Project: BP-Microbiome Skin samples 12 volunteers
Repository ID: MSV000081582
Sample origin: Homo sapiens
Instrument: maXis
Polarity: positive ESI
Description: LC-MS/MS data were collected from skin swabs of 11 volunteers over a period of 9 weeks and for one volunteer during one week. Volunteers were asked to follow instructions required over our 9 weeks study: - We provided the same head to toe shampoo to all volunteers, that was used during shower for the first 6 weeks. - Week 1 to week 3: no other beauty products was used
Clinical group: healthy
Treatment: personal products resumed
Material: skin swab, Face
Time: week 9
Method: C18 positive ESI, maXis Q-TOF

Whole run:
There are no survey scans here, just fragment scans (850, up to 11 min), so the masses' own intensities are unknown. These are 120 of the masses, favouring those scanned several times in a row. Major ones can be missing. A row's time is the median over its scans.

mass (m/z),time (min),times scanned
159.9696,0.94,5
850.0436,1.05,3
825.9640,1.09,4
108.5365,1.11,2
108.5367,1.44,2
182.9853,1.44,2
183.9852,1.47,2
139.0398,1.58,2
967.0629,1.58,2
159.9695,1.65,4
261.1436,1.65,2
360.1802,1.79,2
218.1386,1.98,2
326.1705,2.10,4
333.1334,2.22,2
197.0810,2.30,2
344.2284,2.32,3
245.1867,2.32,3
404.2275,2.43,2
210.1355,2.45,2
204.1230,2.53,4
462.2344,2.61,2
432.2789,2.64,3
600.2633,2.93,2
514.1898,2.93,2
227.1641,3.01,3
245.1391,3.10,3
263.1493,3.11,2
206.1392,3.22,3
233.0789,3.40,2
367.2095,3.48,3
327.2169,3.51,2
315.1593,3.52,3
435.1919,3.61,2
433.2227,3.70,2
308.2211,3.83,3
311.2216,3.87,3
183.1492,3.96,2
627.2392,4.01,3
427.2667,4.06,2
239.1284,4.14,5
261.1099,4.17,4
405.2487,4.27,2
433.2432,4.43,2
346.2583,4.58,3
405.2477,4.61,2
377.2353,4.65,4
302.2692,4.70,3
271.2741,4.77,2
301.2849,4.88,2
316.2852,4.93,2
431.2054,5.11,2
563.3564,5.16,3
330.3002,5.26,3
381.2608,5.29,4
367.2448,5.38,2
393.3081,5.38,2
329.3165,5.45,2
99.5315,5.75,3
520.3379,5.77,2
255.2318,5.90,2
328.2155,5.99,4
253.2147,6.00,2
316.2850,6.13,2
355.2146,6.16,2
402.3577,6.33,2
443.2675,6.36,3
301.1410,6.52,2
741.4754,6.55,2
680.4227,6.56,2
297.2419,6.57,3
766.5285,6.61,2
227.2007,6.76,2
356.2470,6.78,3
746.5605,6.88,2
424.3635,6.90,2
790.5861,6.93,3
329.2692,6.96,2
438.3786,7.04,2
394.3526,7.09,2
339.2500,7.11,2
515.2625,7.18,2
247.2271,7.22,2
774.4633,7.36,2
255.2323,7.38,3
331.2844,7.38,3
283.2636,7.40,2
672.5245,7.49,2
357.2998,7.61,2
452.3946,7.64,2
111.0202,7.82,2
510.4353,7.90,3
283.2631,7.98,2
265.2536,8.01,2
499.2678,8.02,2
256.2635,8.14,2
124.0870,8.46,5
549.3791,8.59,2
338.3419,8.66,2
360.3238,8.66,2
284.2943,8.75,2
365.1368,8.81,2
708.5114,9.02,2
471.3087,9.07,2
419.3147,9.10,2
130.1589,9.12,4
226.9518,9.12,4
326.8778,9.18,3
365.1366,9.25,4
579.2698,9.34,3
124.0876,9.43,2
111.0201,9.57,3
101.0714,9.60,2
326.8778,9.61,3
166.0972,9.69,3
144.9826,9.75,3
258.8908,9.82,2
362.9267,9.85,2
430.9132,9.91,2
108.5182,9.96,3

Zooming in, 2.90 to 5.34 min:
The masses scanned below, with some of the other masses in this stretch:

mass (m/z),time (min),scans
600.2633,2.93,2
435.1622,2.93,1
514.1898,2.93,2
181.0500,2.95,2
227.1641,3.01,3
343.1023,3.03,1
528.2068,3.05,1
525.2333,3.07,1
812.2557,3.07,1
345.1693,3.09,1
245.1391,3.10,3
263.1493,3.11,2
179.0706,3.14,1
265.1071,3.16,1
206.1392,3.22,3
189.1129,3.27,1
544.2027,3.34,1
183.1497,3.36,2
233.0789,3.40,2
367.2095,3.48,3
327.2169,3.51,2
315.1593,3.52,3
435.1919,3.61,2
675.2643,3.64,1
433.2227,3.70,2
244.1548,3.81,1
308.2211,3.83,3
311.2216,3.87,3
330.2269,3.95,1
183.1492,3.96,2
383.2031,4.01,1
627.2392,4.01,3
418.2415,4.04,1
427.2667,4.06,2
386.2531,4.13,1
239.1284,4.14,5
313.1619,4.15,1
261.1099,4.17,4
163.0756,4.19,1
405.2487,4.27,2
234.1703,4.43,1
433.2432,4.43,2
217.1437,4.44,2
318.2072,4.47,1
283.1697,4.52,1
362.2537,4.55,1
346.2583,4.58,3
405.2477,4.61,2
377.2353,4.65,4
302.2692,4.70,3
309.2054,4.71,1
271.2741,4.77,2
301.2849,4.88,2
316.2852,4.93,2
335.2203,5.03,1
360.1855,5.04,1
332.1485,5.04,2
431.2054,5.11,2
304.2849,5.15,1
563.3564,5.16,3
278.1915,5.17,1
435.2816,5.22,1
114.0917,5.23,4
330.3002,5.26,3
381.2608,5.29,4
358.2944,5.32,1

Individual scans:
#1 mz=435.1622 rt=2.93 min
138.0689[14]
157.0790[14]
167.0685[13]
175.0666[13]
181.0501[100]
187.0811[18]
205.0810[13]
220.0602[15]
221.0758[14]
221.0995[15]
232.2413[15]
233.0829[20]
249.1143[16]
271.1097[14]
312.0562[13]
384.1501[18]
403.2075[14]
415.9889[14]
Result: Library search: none. No confident formula.

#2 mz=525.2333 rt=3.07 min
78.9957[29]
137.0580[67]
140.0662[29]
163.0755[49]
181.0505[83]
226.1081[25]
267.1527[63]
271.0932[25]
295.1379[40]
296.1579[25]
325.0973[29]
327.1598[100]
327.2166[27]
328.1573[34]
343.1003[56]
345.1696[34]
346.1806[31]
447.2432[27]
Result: Best ion formula, uncertain: C26H37O11+. This scan alone may not settle the call. Some main peaks are unassigned, so the spectrum may be mixed.

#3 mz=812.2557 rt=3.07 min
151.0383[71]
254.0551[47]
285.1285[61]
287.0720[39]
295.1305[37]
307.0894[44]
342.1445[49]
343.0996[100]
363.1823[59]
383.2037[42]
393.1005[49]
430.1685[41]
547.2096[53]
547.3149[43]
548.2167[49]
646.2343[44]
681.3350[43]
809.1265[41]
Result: Best ion formula, uncertain: C36H46NO20+. This scan alone may not settle the call.
Peak assignments:
- 151.0383 = C8H7O3+
- 285.1285 = C21H17O+
- 295.1305 = C19H19O3+
- 343.0996 = C15H19O9+
- 383.2037 = C20H31O7+
- 393.1005 = C15H21O12+
- 430.1685 = C19H28NO10+
- 646.2343 = C28H40NO16+

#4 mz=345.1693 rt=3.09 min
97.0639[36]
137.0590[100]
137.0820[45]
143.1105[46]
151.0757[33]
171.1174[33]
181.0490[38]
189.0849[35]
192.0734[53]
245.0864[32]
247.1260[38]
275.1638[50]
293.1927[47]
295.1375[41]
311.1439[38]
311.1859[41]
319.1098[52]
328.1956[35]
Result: Ion C20H25O5+, likely [M+H]+ of C20H24O5; structure open. Some main peaks are unassigned, so the spectrum may be mixed.

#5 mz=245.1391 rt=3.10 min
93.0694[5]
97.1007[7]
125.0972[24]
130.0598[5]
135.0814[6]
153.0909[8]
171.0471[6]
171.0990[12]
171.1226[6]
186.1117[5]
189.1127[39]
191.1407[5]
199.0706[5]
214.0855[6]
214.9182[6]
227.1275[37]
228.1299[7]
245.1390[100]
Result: Best ion formula, uncertain: C12H21O5+.
Peak assignments:
- 93.0694 = C7H9+
- 97.1007 = C7H13+
- 125.0972 = C8H13O+
- 135.0814 = C9H11O+
- 153.0909 = C9H13O2+ (C3H8O3 lost)
- 189.1127 = C9H17O4+ (C3H4O lost)
- 227.1275 = C12H19O4+ (H2O lost)
- 245.1390 = precursor

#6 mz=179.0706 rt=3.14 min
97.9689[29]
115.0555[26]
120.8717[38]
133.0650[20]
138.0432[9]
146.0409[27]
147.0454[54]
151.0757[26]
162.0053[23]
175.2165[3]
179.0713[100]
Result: Ion C10H11O3+, likely [M+H]+ of C10H10O3; structure open.
Peak assignments:
- 115.0555 = C9H7+ (CH2O2 + H2O lost)
- 133.0650 = C9H9O+ (CH2O2 lost)
- 147.0454 = C9H7O2+ (CH4O lost)
- 151.0757 = C9H11O2+ (CO lost)
- 179.0713 = precursor
Candidates for C10H10O3 [M+H]+, with the chance of each:
- 7-methoxy-3,8a-dihydrochromen-2-one, COC1=CC2OC(=O)CC=C2C=C1: 9%
- Methyl 4-hydroxycinnamate, COC(=O)C=Cc1ccc(O)cc1: 5%
- something else: 86%

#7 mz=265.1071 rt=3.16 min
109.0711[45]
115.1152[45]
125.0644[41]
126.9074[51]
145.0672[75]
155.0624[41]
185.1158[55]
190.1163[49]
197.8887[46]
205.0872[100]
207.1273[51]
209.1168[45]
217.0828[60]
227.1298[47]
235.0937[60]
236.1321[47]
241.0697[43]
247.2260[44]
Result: Best ion formula, uncertain: C14H17O5+. Some main peaks are unassigned, so the spectrum may be mixed.

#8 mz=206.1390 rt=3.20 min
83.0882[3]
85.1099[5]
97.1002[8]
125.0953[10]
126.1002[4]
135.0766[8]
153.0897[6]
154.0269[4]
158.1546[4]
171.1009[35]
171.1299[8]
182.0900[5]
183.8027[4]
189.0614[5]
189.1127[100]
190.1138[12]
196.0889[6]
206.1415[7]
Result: [M+NH4]+ of C9H16O4, probably Azelaic acid, O=C(O)CCCCCCCC(=O)O.
Peak assignments:
- 97.1002 = C7H13+
- 125.0953 = C8H13O+
- 153.0897 = C9H13O2+ (2 H2O + NH3 lost)
- 171.1009 = C9H15O3+ (H2O + NH3 lost)
- 189.1127 = C9H17O4+ (NH3 lost)
Candidates for C9H16O4 [M+NH4]+, with the chance of each:
- Azelaic acid, O=C(O)CCCCCCCC(=O)O: 82%
- something else: 18%

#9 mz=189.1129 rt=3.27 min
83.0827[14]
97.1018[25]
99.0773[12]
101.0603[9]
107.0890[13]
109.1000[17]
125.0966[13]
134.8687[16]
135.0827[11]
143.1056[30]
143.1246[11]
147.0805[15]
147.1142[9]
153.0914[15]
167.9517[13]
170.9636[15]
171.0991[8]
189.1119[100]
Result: Elutes with scan 8, and together they fit one molecule, C9H16O4, as [M+NH4]+ there and [M+H]+ here. That would make the ion C9H17O4+.

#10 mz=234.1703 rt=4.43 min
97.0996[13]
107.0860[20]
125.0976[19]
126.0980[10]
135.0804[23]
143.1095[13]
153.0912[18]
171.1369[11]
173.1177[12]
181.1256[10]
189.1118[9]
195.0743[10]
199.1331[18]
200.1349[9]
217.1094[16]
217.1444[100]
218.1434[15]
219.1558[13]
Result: Tentatively azelaic acid monoethyl ester, CCOC(=O)CCCCCCCC(=O)O (C11H20O4, [M+NH4]+).
Peak assignments:
- 97.0996 = C7H13+
- 107.0860 = C8H11+
- 135.0804 = C9H11O+
- 153.0912 = C9H13O2+
- 171.1369 = C10H19O2+ (CH5NO2 lost)
- 173.1177 = C9H17O3+ (C2H7NO lost)
- 189.1118 = C9H17O4+ (C2H7N lost)
- 199.1331 = C11H19O3+ (H2O + NH3 lost)
- 217.1444 = C11H21O4+ (NH3 lost)
Candidates for C11H20O4 [M+NH4]+, with the chance of each:
- azelaic acid monoethyl ester, CCOC(=O)CCCCCCCC(=O)O: 64%
- something else: 36%

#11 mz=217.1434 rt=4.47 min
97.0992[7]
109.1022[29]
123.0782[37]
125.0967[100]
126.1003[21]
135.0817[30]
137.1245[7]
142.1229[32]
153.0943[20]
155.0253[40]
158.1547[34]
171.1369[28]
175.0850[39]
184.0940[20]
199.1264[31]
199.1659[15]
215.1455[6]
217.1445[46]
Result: Elutes with scan 10, and the two masses fit one molecule, C11H20O4, as [M+NH4]+ there and [M+H]+ here. So this ion is probably C11H21O4+.

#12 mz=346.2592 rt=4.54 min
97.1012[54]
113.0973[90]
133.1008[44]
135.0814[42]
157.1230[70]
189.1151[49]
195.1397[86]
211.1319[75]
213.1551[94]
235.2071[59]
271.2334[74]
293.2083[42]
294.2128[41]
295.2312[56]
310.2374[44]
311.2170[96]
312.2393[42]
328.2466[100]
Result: Best ion formula, uncertain: C18H36NO5+.

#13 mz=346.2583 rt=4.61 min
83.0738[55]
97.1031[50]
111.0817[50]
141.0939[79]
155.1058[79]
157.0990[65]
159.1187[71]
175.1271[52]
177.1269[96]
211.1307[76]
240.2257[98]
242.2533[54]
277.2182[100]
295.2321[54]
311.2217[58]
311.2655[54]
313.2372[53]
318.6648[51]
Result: Best ion formula, uncertain: C18H36NO5+. This scan alone may not settle the call. Some main peaks are unassigned, so the spectrum may be mixed.

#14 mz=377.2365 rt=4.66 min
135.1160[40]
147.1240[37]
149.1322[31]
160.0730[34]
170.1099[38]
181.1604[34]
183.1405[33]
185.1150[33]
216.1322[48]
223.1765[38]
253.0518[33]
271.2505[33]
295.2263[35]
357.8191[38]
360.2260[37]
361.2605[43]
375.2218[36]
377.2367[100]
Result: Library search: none. No confident formula. Fragments with one fitting formula: 149.1322 C11H17+, 147.1240 C5H15N4O+.

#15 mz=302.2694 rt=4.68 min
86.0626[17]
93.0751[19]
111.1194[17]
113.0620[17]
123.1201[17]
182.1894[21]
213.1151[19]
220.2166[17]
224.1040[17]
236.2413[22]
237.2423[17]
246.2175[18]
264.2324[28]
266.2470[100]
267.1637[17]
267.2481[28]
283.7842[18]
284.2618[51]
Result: Best ion formula, uncertain: C17H36NO3+. Some main peaks are unassigned, so the spectrum may be mixed.

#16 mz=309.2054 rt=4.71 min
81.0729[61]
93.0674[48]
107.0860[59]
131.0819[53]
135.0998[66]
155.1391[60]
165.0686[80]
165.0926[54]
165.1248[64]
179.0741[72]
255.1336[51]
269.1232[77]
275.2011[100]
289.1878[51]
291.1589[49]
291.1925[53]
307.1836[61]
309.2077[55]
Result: Best ion formula, uncertain: C18H29O4+. Some main peaks are unassigned, so the spectrum may be mixed.

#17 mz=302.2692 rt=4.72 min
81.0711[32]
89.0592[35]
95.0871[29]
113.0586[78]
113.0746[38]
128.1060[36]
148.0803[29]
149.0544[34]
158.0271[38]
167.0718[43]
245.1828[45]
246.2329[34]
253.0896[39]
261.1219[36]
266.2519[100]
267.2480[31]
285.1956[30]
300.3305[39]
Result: Ion formula C17H36NO3+; adduct and structure open. This scan alone may not settle the call. Some main peaks are unassigned, so the spectrum may be mixed.

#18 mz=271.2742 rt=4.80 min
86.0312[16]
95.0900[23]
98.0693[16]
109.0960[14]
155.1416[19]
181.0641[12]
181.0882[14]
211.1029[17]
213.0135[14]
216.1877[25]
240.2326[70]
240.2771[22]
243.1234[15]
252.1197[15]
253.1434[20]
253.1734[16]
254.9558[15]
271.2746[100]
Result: Best ion formula, uncertain: C16H35N2O+. This scan alone may not settle the call. Some main peaks are unassigned, so the spectrum may be mixed.

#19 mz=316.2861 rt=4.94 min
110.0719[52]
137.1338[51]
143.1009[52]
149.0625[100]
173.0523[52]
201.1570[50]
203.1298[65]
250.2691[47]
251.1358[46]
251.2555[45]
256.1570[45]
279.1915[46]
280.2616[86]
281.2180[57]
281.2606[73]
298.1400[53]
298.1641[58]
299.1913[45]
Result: Ion formula C18H38NO3+; adduct and structure open. This scan alone may not settle the call. Some main peaks are unassigned, so the spectrum may be mixed.

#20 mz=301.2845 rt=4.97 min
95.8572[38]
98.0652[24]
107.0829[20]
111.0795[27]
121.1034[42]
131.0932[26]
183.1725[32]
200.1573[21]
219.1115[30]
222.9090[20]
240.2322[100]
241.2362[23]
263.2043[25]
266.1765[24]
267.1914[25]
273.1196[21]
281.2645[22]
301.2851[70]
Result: Best ion formula, uncertain: C17H37N2O2+. Some main peaks are unassigned, so the spectrum may be mixed.

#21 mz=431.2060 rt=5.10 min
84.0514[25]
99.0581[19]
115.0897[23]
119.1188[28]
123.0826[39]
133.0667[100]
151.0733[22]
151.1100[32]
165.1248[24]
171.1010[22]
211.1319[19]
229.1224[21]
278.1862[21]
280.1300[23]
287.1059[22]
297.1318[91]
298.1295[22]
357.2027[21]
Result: Ion formula C24H31O7+; adduct and structure open. This scan alone may not settle the call. Some main peaks are unassigned, so the spectrum may be mixed.

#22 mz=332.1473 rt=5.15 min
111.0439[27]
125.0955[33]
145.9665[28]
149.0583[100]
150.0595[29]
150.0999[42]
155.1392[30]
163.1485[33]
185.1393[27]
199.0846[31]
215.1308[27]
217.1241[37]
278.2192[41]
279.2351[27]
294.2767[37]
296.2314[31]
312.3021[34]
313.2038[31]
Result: Best ion formula, uncertain: C18H22NO5+. This scan alone may not settle the call. Some main peaks are unassigned, so the spectrum may be mixed.

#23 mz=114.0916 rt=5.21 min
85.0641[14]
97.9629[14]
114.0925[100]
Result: Ion formula C6H12NO+; adduct and structure open. This scan alone may not settle the call.

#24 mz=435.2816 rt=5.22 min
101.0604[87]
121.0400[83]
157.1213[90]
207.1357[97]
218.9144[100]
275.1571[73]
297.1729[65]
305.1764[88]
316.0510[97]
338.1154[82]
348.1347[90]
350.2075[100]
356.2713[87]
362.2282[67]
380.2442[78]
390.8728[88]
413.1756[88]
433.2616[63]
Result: Best ion formula, uncertain: C24H39N2O5+. This scan alone may not settle the call.

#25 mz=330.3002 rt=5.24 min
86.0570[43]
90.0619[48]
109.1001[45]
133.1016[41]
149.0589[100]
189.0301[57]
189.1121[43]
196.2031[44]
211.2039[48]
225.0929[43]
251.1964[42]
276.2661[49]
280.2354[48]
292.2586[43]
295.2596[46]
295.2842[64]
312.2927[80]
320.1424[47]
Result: Best ion formula, uncertain: C19H40NO3+. Some main peaks are unassigned, so the spectrum may be mixed.

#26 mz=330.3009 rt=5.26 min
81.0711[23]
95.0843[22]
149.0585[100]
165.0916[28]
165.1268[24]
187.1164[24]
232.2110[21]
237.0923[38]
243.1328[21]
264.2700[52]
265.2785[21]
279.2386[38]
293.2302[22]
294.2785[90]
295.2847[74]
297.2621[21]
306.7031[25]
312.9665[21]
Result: Best ion formula, uncertain: C19H40NO3+.

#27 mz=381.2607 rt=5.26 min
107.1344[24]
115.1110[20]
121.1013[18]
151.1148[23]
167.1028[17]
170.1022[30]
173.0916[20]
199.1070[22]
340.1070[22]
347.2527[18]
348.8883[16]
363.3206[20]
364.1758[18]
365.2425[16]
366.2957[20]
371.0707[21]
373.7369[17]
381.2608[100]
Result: Best ion formula, uncertain: C20H38NaO5+. Another ion of the same compound would help confirm this. Some main peaks are unassigned, so the spectrum may be mixed.

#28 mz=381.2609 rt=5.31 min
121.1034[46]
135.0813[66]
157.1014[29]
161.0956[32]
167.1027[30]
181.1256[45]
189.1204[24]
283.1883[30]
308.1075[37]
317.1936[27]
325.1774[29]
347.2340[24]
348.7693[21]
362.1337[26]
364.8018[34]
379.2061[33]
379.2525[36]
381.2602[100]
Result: Best ion formula, uncertain: C20H38NaO5+. Another ion of the same compound would help confirm this.

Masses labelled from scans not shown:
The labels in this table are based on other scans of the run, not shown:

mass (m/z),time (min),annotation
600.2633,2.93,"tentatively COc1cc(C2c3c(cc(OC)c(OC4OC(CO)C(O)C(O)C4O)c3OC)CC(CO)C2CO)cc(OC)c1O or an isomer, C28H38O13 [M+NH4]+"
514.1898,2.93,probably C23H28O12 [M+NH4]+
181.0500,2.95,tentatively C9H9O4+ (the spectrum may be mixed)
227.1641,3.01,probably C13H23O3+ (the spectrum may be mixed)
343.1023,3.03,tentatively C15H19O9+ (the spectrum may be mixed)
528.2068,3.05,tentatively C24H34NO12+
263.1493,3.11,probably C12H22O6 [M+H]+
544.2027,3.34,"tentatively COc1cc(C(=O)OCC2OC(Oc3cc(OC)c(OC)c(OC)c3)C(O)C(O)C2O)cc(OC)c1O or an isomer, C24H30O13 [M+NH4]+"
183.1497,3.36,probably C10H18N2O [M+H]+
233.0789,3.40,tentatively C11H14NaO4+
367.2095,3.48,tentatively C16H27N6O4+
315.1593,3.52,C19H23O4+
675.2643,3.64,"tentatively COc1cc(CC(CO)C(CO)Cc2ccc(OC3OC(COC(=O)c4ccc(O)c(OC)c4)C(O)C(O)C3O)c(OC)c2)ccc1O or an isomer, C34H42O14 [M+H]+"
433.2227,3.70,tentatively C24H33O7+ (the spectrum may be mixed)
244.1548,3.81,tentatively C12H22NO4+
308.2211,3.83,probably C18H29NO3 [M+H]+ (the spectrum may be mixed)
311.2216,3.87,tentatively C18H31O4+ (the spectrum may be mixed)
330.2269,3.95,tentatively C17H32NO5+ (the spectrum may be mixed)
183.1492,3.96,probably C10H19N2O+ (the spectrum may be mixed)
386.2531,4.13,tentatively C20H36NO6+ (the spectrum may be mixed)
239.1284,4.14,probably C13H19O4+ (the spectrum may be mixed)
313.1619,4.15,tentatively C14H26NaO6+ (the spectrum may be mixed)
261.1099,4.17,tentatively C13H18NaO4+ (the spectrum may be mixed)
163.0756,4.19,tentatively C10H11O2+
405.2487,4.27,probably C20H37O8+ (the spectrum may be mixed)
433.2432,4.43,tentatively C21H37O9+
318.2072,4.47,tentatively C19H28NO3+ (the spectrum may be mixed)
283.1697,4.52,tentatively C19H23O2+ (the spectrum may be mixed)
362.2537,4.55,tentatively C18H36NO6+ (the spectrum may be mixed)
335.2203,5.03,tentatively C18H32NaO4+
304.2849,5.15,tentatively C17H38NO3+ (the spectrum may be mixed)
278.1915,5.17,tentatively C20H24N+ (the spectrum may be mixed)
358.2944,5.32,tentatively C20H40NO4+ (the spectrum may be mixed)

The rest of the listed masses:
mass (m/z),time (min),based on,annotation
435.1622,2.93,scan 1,unlabelled
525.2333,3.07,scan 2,tentatively C26H37O11+ (the spectrum may be mixed)
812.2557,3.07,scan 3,tentatively C36H46NO20+
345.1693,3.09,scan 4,probably C20H24O5 [M+H]+ (the spectrum may be mixed)
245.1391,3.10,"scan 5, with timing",probably [M+H-H2O]+ of the molecule that gives 263.1493 (C12H22O6)
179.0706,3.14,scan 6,probably C10H10O3 [M+H]+
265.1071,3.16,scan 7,tentatively C14H17O5+ (the spectrum may be mixed)
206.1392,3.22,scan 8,"likely Azelaic acid, C9H16O4 [M+NH4]+"
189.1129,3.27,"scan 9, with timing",probably [M+H]+ of the molecule that gives 206.1392 (likely Azelaic acid)
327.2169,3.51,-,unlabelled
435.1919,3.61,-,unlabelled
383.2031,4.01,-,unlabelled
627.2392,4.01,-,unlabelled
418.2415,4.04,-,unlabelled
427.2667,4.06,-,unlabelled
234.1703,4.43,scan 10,"tentatively azelaic acid monoethyl ester, C11H20O4 [M+NH4]+"
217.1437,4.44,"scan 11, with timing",probably [M+H]+ of the molecule that gives 234.1703 (tentatively azelaic acid monoethyl ester)
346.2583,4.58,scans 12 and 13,tentatively C18H36NO5+
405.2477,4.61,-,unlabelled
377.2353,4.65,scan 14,unlabelled
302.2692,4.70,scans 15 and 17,tentatively C17H36NO3+ (the spectrum may be mixed)
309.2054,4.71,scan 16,tentatively C18H29O4+ (the spectrum may be mixed)
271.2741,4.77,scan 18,tentatively C16H35N2O+ (the spectrum may be mixed)
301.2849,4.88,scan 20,tentatively C17H37N2O2+ (the spectrum may be mixed)
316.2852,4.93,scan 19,probably C18H38NO3+ (the spectrum may be mixed)
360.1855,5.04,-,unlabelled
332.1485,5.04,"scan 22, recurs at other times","tentatively C18H22NO5+ (the spectrum may be mixed) (perhaps background, or a peak's tail)"
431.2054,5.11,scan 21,probably C24H31O7+ (the spectrum may be mixed)
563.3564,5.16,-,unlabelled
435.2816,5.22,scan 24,tentatively C24H39N2O5+
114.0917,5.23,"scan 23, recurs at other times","probably C6H12NO+ (perhaps background, or a peak's tail)"
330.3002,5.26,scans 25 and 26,tentatively C19H40NO3+ (the spectrum may be mixed)
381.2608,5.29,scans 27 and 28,tentatively C20H38NaO5+ (the spectrum may be mixed)

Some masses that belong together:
- At 3.11 min, 2 masses probably come from one molecule, C12H22O6: 263.1493 [M+H]+ and 245.1391 [M+H-H2O]+.
- At 3.22 min, 2 masses probably come from one molecule, likely Azelaic acid (C9H16O4): 206.1392 [M+NH4]+ and 189.1129 [M+H]+.
- At 4.43 min, 2 masses probably come from one molecule, tentatively azelaic acid monoethyl ester (C11H20O4): 234.1703 [M+NH4]+ and 217.1437 [M+H]+.